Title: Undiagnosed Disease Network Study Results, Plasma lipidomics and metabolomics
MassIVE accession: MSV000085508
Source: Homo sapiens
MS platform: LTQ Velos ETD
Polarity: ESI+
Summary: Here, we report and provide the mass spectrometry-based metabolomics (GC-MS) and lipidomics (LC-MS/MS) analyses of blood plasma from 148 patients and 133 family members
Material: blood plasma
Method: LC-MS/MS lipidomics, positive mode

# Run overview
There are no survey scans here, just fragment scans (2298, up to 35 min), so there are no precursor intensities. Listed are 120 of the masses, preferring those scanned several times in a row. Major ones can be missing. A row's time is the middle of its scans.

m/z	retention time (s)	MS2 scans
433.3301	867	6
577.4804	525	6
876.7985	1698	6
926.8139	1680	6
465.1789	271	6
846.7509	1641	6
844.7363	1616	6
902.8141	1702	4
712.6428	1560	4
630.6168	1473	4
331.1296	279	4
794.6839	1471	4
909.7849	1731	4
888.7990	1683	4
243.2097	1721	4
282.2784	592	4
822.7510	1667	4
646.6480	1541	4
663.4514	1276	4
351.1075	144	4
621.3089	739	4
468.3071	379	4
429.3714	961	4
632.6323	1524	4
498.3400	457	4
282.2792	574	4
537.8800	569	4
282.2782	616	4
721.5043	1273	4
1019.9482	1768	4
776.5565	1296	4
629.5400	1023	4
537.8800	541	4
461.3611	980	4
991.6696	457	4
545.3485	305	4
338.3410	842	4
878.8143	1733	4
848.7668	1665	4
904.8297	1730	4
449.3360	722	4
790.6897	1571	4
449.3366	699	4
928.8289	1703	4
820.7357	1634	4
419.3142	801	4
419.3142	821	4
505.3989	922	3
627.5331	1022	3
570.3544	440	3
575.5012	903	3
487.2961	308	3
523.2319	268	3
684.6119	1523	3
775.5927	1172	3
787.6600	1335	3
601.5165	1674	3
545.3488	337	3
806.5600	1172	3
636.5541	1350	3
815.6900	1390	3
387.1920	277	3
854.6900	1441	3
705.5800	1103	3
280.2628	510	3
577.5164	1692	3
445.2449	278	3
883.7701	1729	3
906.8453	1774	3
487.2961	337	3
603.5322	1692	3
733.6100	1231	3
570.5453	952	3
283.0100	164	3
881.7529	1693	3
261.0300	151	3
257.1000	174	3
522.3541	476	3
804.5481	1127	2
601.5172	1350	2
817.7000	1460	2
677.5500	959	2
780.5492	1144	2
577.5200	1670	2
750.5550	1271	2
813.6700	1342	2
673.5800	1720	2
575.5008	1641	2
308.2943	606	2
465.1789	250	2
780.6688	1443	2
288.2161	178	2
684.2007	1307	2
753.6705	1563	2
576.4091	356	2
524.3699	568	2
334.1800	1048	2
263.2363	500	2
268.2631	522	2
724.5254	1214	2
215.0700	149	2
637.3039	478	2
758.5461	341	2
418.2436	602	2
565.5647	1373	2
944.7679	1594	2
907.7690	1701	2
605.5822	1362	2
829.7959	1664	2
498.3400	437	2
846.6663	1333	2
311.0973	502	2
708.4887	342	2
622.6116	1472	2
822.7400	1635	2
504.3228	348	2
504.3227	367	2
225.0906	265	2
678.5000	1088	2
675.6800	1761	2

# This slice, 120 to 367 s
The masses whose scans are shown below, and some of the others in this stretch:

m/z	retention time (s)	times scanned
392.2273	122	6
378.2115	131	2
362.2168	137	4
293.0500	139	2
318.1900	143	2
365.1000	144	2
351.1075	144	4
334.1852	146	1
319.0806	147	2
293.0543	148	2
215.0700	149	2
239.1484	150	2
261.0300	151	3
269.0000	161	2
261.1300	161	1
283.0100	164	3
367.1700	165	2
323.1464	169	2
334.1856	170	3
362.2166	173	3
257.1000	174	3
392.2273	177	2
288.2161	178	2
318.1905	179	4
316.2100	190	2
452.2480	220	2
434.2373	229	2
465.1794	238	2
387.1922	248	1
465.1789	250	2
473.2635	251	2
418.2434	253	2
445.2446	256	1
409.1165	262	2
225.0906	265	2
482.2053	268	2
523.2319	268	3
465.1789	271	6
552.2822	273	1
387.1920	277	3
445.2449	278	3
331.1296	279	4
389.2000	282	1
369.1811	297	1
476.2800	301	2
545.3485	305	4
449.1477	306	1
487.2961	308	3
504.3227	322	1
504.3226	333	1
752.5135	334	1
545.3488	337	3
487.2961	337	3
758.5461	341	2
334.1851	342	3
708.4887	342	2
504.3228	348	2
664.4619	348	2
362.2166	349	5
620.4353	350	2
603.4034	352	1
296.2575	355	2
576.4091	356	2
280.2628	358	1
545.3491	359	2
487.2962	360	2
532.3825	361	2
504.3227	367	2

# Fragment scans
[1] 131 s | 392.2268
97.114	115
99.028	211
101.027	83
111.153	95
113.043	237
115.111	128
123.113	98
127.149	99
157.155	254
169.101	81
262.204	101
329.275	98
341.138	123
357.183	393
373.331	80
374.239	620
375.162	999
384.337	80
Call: Best ion formula, uncertain: C18H34NO8+. This scan alone may not settle the call.

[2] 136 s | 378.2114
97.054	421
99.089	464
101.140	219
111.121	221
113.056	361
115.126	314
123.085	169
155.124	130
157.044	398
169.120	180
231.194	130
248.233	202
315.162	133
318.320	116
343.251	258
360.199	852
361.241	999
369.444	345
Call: Unassigned.

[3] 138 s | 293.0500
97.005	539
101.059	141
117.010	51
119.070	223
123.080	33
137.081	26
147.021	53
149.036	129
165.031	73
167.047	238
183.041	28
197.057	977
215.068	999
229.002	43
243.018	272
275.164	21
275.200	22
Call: Low-mass fragments fit 119.070 C5H11O3+, 101.059 C5H9O2+.

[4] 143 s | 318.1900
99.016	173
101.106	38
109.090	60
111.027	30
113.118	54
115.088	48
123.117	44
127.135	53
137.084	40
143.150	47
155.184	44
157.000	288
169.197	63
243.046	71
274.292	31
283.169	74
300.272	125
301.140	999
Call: The ion is C15H28NO6+. This scan alone may not settle the call. Some main peaks are unassigned, so the spectrum may be mixed.

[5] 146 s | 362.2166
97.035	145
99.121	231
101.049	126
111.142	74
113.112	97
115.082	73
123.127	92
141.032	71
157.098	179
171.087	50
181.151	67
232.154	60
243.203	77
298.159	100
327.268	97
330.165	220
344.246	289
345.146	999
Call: The ion is C17H32NO7+. This scan alone may not settle the call. Some main peaks are unassigned, so the spectrum may be mixed.

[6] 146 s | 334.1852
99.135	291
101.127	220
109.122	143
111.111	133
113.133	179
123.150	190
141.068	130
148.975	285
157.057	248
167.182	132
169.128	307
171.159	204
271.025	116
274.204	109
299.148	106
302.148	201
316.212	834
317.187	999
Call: Losses from the precursor: H2O + NH3 to 299.148.

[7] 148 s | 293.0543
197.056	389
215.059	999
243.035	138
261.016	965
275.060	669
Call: Reads as inorganic or metal-containing ion. This scan alone may not settle the call. (p = 0.78)

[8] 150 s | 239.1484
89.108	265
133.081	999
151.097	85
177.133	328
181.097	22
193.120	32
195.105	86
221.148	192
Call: The ion is C10H23O6+. This scan alone may not settle the call. Some main peaks are unassigned, so the spectrum may be mixed.

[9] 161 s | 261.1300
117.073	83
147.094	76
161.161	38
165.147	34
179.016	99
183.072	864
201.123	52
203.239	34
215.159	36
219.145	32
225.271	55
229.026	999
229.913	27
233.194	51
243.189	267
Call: The ion is C10H22NaO6+. This ion alone may not settle the call.

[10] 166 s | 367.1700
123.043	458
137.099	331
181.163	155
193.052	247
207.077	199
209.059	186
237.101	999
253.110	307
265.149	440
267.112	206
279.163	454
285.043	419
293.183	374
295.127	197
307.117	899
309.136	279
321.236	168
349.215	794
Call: Best ion formula, uncertain: C17H28NaO7+. This scan alone may not settle the call.

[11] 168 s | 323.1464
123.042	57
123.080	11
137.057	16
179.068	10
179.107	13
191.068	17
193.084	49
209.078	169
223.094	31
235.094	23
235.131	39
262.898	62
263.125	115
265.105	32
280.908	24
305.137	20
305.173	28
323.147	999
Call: Losses from the precursor: H2O to 305.137, C2H4O2 to 263.125. Assigned ions: 263.125 C13H20NaO4+, 209.078 C9H14NaO4+, 123.042 C5H8NaO2+. Likely formula C15H24O6 ([M+Na]+, ion C15H24NaO6+). (p = 0.75)

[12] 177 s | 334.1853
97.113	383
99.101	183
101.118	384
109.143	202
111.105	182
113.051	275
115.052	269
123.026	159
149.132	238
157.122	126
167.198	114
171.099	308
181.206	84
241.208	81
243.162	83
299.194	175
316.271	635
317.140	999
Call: The ion is C15H28NO7+. This scan alone may not settle the call. Some main peaks are unassigned, so the spectrum may be mixed.

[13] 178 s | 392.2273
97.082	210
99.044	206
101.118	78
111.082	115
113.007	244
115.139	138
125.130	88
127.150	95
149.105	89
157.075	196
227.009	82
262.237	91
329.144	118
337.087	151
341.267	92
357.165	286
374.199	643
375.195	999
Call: Best ion formula, uncertain: C19H30N5O4+. This scan alone may not settle the call.

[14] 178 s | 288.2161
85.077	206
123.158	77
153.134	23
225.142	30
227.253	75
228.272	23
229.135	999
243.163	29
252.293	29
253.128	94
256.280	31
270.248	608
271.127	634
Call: Best ion formula, uncertain: C15H30NO4+.

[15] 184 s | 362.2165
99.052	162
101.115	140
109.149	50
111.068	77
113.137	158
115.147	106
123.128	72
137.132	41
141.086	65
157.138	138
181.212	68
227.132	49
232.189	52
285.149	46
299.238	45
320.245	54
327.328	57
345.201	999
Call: The ion is C17H32NO7+. This scan alone may not settle the call.

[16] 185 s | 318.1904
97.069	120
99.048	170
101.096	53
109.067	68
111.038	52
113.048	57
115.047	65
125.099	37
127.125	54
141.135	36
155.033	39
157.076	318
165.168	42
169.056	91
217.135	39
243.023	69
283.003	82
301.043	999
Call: The ion is C15H28NO6+. This scan alone may not settle the call. Some main peaks are unassigned, so the spectrum may be mixed.

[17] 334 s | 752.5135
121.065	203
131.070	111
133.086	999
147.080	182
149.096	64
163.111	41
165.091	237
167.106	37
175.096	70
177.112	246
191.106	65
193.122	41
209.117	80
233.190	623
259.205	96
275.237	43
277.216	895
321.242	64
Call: Peaks explained: 277.216 C18H29O2+, 233.190 C16H25O+, 133.086 C6H13O3+. [M+NH4]+ of C38H70O13; a weak lead is CC(C)(C)CC(C)(C)c1ccc(OCCOCCOCCOCCOCCOCCOCCOCCOCCOCCOCCOCCO)cc1 or something close to it. (p = 0.51).
Possible structures for C38H70O13 [M+NH4]+ (probability):
- CC(C)(C)CC(C)(C)c1ccc(OCCOCCOCCOCCOCCOCCOCCOCCOCCOCCOCCOCCO)cc1, p=0.42
- CCCCCCCCc1ccc(OCCOCCOCCOCCOCCOCCOCCOCCOCCOCCOCCOCCO)cc1, p=0.17
- something else, p=0.41

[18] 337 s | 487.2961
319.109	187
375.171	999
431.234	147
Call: Losses from the precursor: C4H8 to 431.234. Fragment formulas: 431.234 C25H36O4P+, 375.171 C21H28O4P+, 319.109 C17H20O4P+. [M+H]+ of C29H43O4P; best candidate, uncertain: CC(C)(C)c1cc2c(c(C(C)(C)C)c1)OP(=O)(O)Oc1c(cc(C(C)(C)C)cc1C(C)(C)C)C2. (p = 0.54). Likely class: Organic phosphoric acids and derivatives.
Possible structures for C29H43O4P [M+H]+ (probability):
- CC(C)(C)c1cc2c(c(C(C)(C)C)c1)OP(=O)(O)Oc1c(cc(C(C)(C)C)cc1C(C)(C)C)C2, p=0.54
- CC(C)(C)c1ccc2c(C(C)(C)C)c1Cc1c(C(C)(C)C)ccc(c1C(C)(C)C)OP(=O)(O)O2, p=0.04
- COP1(=O)Oc2c(cc(C(C)(C)C)cc2C(C)(C)C)-c2cc(C(C)(C)C)cc(C(C)(C)C)c2O1, p=0.04
- CC(C)(C)c1cc2c(c(C(C)(C)C)c1)Cc1c(cc(C(C)(C)C)cc1C(C)(C)C)OP(=O)(O)O2, p=0.04
- something else, p=0.34

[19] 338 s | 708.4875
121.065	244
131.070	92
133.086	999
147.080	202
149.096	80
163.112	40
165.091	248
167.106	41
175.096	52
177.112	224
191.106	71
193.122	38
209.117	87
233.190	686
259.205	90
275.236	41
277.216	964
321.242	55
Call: Fragment formulas: 277.216 C18H29O2+, 233.190 C16H25O+, 165.091 C10H13O2+, 133.086 C6H13O3+. Likely formula C36H66O12 ([M+NH4]+, ion C36H70NO12+). (p = 0.90).
Possible structures for C36H66O12 [M+NH4]+ (probability):
- Octoxynol-11, CC(C)(C)CC(C)(C)c1ccc(OCCOCCOCCOCCOCCOCCOCCOCCOCCOCCOCCO)cc1, p=0.44
- CCCCCCCCc1ccc(OCCOCCOCCOCCOCCOCCOCCOCCOCCOCCOCCO)cc1, p=0.20
- something else, p=0.36

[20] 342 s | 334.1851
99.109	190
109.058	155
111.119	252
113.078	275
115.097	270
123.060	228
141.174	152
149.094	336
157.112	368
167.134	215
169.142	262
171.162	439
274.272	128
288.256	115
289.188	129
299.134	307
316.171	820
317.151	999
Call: Best ion formula, uncertain: C15H28NO7+.

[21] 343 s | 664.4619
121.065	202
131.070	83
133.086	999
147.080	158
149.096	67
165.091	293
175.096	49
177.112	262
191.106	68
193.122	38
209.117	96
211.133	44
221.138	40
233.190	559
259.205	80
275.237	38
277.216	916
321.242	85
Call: Fragments: 277.216 C18H29O2+, 233.190 C16H25O+, 177.112 C8H17O4+, 165.091 C10H13O2+, 133.086 C6H13O3+, 121.065 C8H9O+. Likely formula C34H62O11 ([M+NH4]+, ion C34H66NO11+). (p = 0.97). Likely class: Benzene and substituted derivatives.
Possible structures for C34H62O11 [M+NH4]+ (probability):
- Oxtoxynol-10, CC(C)(C)CC(C)(C)c1ccc(OCCOCCOCCOCCOCCOCCOCCOCCOCCOCCO)cc1, p=0.47
- CCCCCCCCc1ccc(OCCOCCOCCOCCOCCOCCOCCOCCOCCOCCO)cc1, p=0.09
- CCCCCC(C)(C)c1ccc(OCCOCCOCCOCCOCCOCCOCCOCCOCCOCCO)cc1, p=0.03
- something else, p=0.41

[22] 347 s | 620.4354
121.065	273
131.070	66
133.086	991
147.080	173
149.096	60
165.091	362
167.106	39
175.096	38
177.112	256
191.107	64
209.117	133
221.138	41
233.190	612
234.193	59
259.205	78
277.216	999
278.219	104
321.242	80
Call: Assigned product ions: 277.216 C18H29O2+, 233.190 C16H25O+, 177.112 C8H17O4+, 165.091 C10H13O2+, 133.086 C6H13O3+, 121.065 C8H9O+. Likely formula C32H58O10 ([M+NH4]+, ion C32H62NO10+). (p = 1.00). Likely class: Benzene and substituted derivatives.
Possible structures for C32H58O10 [M+NH4]+ (probability):
- Igepal CA, CC(C)(C)CC(C)(C)c1ccc(OCCOCCOCCOCCOCCOCCOCCOCCOCCO)cc1, p=0.44
- CCCCCCCCc1ccc(OCCOCCOCCOCCOCCOCCOCCOCCOCCO)cc1, p=0.14
- something else, p=0.42

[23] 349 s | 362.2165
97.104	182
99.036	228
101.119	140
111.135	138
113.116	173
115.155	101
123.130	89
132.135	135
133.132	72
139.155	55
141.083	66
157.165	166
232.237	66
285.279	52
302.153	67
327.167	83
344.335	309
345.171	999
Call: The ion is C17H32NO7+. This scan alone may not settle the call. Some main peaks are unassigned, so the spectrum may be mixed.

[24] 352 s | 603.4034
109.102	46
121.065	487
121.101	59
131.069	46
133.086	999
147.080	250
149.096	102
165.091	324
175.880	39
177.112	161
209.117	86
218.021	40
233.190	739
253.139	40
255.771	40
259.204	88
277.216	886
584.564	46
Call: Low-mass fragments fit 165.091 C10H13O2+, 149.096 C10H13O+, 133.086 C6H13O3+, 121.101 C9H13+, 121.065 C8H9O+. Commonly read as 133.086 (polyethylene glycol unit), though other structures fit. Ranked ion formulas (unconfirmed): C39H55O5+, score 0.47.

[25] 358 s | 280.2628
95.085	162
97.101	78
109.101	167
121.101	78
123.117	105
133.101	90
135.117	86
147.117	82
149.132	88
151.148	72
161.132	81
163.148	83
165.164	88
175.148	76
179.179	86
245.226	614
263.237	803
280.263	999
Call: Assigned ions: 263.237 C18H31O+, 245.226 C18H29+, 109.101 C8H13+. The ion is C18H34NO+. (p = 1.00)

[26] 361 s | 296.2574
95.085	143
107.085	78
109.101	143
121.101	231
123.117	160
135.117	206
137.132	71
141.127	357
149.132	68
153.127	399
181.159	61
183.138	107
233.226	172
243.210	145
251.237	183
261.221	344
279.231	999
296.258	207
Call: Fragment formulas: 279.231 C18H31O2+, 153.127 C10H17O+. The ion is C18H34NO2+. (p = 0.99)

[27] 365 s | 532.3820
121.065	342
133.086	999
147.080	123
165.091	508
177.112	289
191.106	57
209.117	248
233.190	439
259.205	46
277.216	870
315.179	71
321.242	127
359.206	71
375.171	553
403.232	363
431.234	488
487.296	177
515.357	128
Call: Losses from the precursor: NH3 to 515.357. Peaks explained: 277.216 C18H29O2+, 233.190 C16H25O+, 165.091 C10H13O2+. Likely CC(C)(C)CC(C)(C)c1ccc(OCCOCCOCCOCCOCCOCCOCCO)cc1 (C28H50O8, [M+NH4]+). (p = 0.73). Likely class: Benzene and substituted derivatives.
Possible structures for C28H50O8 [M+NH4]+ (probability):
- CC(C)(C)CC(C)(C)c1ccc(OCCOCCOCCOCCOCCOCCOCCO)cc1, p=0.73
- something else, p=0.27

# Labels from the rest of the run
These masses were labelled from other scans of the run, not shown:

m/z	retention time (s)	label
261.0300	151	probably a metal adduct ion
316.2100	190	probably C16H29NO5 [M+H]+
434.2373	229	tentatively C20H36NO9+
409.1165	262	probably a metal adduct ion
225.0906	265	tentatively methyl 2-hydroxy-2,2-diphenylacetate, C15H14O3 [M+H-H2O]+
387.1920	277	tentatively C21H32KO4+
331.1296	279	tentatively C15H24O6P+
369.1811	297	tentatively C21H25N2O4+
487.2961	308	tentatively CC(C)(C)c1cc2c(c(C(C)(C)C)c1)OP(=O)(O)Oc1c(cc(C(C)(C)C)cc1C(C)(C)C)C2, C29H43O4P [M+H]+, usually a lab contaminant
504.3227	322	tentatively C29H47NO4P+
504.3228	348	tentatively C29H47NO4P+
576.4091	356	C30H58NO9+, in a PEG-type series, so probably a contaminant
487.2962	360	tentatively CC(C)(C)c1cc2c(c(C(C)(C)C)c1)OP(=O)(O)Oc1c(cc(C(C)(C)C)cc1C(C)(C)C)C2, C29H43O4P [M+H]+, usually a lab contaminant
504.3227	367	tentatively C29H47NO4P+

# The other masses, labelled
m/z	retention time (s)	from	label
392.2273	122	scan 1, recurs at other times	tentatively C18H34NO8+ (perhaps background, or a peak's tail)
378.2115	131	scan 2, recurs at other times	unassigned (perhaps background, or a peak's tail)
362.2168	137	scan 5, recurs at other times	probably C17H32NO7+ (the spectrum may be mixed) (perhaps background, or a peak's tail)
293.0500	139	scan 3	unassigned
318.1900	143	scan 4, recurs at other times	probably C15H28NO6+ (the spectrum may be mixed) (perhaps background, or a peak's tail)
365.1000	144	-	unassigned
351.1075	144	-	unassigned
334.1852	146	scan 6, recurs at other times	unassigned (perhaps background, or a peak's tail)
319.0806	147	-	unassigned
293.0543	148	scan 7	probably an inorganic or metal-containing ion
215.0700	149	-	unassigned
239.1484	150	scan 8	probably C10H23O6+ (the spectrum may be mixed)
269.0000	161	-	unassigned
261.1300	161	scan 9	probably C10H22NaO6+
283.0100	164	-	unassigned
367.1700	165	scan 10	tentatively C17H28NaO7+
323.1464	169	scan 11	probably C15H24O6 [M+Na]+
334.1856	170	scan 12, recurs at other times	probably C15H28NO7+ (the spectrum may be mixed) (perhaps background, or a peak's tail)
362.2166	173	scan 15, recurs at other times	probably C17H32NO7+ (perhaps background, or a peak's tail)
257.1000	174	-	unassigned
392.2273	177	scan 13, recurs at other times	tentatively C19H30N5O4+ (perhaps background, or a peak's tail)
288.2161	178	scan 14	tentatively C15H30NO4+
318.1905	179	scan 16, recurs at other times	probably C15H28NO6+ (the spectrum may be mixed) (perhaps background, or a peak's tail)
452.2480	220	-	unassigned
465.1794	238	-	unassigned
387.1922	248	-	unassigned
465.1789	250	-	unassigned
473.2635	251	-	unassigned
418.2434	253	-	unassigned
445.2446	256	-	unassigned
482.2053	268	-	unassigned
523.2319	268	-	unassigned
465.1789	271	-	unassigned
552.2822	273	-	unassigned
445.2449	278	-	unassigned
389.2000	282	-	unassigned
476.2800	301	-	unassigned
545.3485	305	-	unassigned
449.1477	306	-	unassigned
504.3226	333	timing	probably [M+NH4]+ of the molecule that gives 487.2961 (C29H43O4P), usually a lab contaminant
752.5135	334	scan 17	tentatively CC(C)(C)CC(C)(C)c1ccc(OCCOCCOCCOCCOCCOCCOCCOCCOCCOCCOCCOCCO)cc1 or an isomer, C38H70O13 [M+NH4]+, usually a lab contaminant
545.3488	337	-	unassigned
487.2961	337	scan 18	tentatively CC(C)(C)c1cc2c(c(C(C)(C)C)c1)OP(=O)(O)Oc1c(cc(C(C)(C)C)cc1C(C)(C)C)C2, C29H43O4P [M+H]+, usually a lab contaminant
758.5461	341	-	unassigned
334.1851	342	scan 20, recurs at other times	tentatively C15H28NO7+ (perhaps background, or a peak's tail)
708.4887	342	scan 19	probably C36H66O12 [M+NH4]+, in a PEG-type series, so probably a contaminant
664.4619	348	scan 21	probably C34H62O11 [M+NH4]+, in a PEG-type series, so probably a contaminant
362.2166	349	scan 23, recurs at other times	probably C17H32NO7+ (the spectrum may be mixed) (perhaps background, or a peak's tail)
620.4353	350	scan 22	probably C32H58O10 [M+NH4]+, in a PEG-type series, so probably a contaminant
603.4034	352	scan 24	unassigned
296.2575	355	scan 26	C18H34NO2+
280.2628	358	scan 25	C18H34NO+
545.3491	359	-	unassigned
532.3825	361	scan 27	likely CC(C)(C)CC(C)(C)c1ccc(OCCOCCOCCOCCOCCOCCOCCO)cc1, C28H50O8 [M+NH4]+, usually a lab contaminant

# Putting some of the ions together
- At 337 s, 2 masses probably come from one molecule, tentatively CC(C)(C)c1cc2c(c(C(C)(C)C)c1)OP(=O)(O)Oc1c(cc(C(C)(C)C)cc1C(C)(C)C)C2 (C29H43O4P), usually a lab contaminant: 487.2961 [M+H]+ and 504.3226 [M+NH4]+.